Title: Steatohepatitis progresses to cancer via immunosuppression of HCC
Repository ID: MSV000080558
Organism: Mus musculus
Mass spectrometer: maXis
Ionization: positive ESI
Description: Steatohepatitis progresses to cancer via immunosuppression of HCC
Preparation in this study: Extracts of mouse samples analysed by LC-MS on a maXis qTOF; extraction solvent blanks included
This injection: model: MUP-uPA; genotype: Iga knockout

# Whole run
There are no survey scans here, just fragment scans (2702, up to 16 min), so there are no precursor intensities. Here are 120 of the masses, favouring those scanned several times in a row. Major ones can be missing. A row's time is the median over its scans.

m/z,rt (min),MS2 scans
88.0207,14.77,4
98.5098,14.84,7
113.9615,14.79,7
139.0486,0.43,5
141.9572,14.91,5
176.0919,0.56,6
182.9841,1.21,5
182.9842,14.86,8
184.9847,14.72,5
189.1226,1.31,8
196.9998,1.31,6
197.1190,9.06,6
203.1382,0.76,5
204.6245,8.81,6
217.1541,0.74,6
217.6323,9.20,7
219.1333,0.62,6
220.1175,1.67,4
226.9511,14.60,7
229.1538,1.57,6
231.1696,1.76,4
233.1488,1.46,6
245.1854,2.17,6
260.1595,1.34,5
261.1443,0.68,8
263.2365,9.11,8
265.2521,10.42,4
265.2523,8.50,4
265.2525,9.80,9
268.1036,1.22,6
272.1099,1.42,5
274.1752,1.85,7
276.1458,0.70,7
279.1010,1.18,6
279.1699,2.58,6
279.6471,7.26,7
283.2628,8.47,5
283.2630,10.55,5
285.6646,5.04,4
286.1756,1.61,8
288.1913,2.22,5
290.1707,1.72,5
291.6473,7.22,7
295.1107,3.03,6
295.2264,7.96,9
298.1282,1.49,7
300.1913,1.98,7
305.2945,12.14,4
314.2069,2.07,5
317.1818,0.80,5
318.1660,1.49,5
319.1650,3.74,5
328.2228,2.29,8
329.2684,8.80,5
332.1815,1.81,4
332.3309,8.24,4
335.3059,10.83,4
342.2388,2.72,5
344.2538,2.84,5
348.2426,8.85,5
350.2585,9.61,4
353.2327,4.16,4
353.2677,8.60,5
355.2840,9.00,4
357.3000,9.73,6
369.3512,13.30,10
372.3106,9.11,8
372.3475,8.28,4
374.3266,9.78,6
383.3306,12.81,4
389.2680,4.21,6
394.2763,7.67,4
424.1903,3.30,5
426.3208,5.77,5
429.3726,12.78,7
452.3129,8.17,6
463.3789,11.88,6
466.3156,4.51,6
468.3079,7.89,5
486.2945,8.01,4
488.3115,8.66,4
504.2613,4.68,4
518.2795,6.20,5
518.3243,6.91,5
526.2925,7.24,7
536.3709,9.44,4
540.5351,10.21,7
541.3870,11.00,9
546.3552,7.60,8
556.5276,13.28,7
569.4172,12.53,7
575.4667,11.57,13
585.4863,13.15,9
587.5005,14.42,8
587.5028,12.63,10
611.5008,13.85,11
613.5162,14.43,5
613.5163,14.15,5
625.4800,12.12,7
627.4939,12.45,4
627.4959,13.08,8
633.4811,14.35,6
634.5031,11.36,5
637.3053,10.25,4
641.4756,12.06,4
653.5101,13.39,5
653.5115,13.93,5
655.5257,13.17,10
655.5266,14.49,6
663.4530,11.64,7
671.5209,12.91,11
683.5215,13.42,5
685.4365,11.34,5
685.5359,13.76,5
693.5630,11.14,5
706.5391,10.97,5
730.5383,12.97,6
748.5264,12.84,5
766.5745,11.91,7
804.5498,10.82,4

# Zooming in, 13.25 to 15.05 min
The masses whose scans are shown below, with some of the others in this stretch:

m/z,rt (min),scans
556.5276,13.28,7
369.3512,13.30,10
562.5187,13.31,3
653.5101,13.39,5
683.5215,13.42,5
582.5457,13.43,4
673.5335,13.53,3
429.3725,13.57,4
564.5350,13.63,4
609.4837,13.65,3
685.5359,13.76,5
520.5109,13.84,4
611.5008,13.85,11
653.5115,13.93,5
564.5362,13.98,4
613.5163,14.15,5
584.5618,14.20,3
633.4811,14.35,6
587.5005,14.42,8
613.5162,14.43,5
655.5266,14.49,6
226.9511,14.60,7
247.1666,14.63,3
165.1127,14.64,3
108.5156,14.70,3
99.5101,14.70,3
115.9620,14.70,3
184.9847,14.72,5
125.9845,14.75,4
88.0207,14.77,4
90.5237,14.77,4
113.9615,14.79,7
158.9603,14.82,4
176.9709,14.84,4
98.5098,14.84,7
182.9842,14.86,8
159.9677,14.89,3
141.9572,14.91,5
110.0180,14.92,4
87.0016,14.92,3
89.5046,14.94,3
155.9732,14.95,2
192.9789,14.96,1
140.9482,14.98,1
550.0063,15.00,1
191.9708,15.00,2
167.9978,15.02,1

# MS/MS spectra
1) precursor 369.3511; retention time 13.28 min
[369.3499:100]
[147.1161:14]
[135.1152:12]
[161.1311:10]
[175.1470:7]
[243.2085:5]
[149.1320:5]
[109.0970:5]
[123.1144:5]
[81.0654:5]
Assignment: Ion formula C27H45+; adduct and structure open. (p = 1.00). Likely class: Steroids and steroid derivatives.
Fragment ions:
- 135.1152 C10H15+
- 147.1161 C11H15+
- 149.1320 C11H17+
- 161.1311 C12H17+
- 175.1470 C13H19+
- 243.2085 C18H27+
- 369.3499 precursor

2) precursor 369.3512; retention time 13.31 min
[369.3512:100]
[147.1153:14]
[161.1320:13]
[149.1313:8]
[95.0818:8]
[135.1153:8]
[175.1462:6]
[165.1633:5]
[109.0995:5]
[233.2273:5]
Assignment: Ion formula C27H45+; adduct and structure open. (p = 1.00). Likely class: Steroids and steroid derivatives.
Fragment ions:
- 135.1153 C10H15+
- 147.1153 C11H15+
- 149.1313 C11H17+
- 161.1320 C12H17+
- 165.1633 C12H21+
- 175.1462 C13H19+
- 369.3512 precursor

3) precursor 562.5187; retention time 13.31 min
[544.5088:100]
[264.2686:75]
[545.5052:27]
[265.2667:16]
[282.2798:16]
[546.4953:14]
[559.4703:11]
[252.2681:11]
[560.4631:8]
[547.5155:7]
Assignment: Level 3: Cer 18:1;O2/18:2 | C36H67NO3 | [M+H]+. Double-bond positions are not determined.
Fragment ions:
- 252.2681 C17H34N+
- 264.2686 C18H34N+
- 544.5088 C36H66NO2+
- 546.4953 C36H66O3+•

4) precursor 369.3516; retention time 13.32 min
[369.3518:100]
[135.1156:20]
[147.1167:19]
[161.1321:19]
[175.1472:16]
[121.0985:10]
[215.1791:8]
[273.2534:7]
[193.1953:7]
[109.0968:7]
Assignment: Ion formula C27H45+; adduct and structure open. (p = 1.00). Likely class: Steroids and steroid derivatives.
Fragment ions:
- 135.1156 C10H15+
- 147.1167 C11H15+
- 161.1321 C12H17+
- 175.1472 C13H19+
- 193.1953 C14H25+
- 215.1791 C16H23+
- 369.3518 precursor

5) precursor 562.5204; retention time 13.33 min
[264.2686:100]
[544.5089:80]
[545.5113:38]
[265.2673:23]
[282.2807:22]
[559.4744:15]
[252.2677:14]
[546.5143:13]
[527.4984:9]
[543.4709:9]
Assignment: Ion C36H68NO3+, likely [M+H]+ of C36H67NO3; structure open. (p = 0.95).
Fragment ions:
- 252.2677 C17H34N+
- 264.2686 C18H34N+
- 544.5089 C36H66NO2+

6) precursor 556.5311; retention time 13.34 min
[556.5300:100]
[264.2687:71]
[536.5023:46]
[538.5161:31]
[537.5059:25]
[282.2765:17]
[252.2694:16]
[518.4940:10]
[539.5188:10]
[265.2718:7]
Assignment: Ion formula C34H70NO4+; adduct and structure open. (p = 1.00). Likely class: Sphingolipids.
Fragment ions:
- 264.2687 C18H34N+
- 282.2765 C18H36NO+
- 538.5161 C34H68NO3+
- 556.5300 precursor

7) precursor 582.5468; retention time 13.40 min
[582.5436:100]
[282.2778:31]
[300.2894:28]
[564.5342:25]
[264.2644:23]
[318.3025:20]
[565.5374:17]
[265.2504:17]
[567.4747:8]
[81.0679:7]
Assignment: Ion formula C36H72NO4+; adduct and structure open. (p = 0.99). Likely class: Sphingolipids.
Fragment ions:
- 265.2504 C18H33O+
- 282.2778 C18H36NO+
- 300.2894 C18H38NO2+
- 564.5342 C36H70NO3+
- 582.5436 precursor

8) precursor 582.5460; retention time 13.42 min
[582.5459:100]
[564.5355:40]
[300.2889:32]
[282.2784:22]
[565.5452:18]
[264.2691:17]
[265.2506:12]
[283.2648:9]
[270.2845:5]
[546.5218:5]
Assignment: Ion formula C36H72NO4+; adduct and structure open. (p = 0.99).
Fragment ions:
- 264.2691 C18H34N+
- 265.2506 C18H33O+
- 282.2784 C18H36NO+
- 300.2889 C18H38NO2+
- 546.5218 C36H68NO2+
- 564.5355 C36H70NO3+
- 582.5459 precursor

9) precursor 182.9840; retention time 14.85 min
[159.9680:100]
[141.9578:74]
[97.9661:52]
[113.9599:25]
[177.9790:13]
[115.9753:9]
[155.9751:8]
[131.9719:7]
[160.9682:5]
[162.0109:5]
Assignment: Reads as inorganic or metal-containing ion. (p = 0.80)

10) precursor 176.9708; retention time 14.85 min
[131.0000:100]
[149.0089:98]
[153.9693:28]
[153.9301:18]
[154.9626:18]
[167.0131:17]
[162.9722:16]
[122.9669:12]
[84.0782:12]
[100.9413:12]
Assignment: Ion formula probably CH7O6P2+. Some main peaks are unassigned, so the spectrum may be mixed.

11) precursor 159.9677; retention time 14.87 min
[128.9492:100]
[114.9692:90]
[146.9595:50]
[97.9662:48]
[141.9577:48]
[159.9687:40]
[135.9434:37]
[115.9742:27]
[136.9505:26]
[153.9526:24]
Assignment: Reads as inorganic or metal-containing ion. (p = 0.80)

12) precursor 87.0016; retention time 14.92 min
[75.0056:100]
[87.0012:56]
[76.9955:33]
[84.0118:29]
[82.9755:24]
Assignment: Reads as inorganic or metal-containing ion. This scan alone may not settle the call. (p = 0.54)

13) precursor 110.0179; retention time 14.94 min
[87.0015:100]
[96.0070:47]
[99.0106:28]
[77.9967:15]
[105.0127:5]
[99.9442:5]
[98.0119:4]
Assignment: Reads as magnesium adduct ion (MgC2H7O2Na+). (p = 0.81)

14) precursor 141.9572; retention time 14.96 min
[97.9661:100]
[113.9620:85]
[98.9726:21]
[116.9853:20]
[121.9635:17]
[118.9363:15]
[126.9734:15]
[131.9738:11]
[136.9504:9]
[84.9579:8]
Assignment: Reads as inorganic or metal-containing ion. (p = 0.80)

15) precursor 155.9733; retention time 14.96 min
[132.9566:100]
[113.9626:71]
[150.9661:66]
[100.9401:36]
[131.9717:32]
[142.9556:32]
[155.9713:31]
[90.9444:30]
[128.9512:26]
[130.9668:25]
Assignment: Reads as inorganic or metal-containing ion. (p = 0.80)

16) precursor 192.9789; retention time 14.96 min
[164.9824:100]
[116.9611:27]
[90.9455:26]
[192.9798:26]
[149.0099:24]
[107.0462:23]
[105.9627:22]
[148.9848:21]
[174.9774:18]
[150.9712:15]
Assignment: Reads as inorganic or metal-containing ion. This scan alone may not settle the call. (p = 0.78)

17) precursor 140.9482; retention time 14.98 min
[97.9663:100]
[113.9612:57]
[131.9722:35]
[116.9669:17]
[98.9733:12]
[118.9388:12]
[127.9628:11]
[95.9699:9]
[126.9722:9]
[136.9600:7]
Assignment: Reads as inorganic or metal-containing ion. (p = 0.80)

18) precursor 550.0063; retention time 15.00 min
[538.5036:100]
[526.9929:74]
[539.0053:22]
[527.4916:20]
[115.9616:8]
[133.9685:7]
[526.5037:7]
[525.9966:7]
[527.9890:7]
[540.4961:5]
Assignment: Reads as inorganic or metal-containing ion. This scan alone may not settle the call. (p = 0.61)

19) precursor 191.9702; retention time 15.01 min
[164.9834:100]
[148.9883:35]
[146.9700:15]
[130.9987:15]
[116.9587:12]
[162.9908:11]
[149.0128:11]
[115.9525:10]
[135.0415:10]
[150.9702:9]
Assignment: Reads as inorganic or metal-containing ion. (p = 0.80)

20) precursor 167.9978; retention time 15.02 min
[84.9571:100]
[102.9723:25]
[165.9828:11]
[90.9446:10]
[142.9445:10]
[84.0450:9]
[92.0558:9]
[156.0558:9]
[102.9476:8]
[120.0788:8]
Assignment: Reads as inorganic or metal-containing ion. This scan alone may not settle the call. (p = 0.78)

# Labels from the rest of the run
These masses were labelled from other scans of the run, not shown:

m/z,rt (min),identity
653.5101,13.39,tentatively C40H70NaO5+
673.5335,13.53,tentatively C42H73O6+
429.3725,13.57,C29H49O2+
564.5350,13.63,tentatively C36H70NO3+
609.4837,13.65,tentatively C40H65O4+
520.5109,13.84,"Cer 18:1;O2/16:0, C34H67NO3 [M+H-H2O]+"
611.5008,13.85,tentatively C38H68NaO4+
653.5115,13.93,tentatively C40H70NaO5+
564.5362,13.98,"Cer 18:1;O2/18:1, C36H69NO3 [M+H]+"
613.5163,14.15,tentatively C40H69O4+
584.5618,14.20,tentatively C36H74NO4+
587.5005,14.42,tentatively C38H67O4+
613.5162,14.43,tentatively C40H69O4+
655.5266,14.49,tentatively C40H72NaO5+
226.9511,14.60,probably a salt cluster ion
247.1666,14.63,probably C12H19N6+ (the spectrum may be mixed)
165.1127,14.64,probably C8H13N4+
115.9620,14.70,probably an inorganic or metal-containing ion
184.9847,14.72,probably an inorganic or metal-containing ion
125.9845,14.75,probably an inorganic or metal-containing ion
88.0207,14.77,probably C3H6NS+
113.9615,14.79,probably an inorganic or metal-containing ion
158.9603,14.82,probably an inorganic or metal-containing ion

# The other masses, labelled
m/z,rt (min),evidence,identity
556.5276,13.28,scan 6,C34H70NO4+
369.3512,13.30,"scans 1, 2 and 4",C27H45+
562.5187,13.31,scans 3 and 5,"Cer 18:1;O2/18:2, C36H67NO3 [M+H]+"
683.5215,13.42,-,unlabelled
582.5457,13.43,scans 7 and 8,C36H72NO4+
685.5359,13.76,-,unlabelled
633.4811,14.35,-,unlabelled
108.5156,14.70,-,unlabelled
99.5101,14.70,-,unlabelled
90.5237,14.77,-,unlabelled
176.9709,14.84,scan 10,tentatively CH7O6P2+ (the spectrum may be mixed)
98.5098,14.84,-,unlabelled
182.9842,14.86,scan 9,probably an inorganic or metal-containing ion
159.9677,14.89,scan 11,probably an inorganic or metal-containing ion
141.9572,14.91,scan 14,probably an inorganic or metal-containing ion
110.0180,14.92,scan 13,probably a magnesium adduct ion
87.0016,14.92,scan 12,probably an inorganic or metal-containing ion
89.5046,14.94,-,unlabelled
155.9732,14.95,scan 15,probably an inorganic or metal-containing ion
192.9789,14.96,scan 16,probably an inorganic or metal-containing ion
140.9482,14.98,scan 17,probably an inorganic or metal-containing ion
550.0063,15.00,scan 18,probably an inorganic or metal-containing ion
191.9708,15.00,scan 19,probably an inorganic or metal-containing ion
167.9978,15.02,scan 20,probably an inorganic or metal-containing ion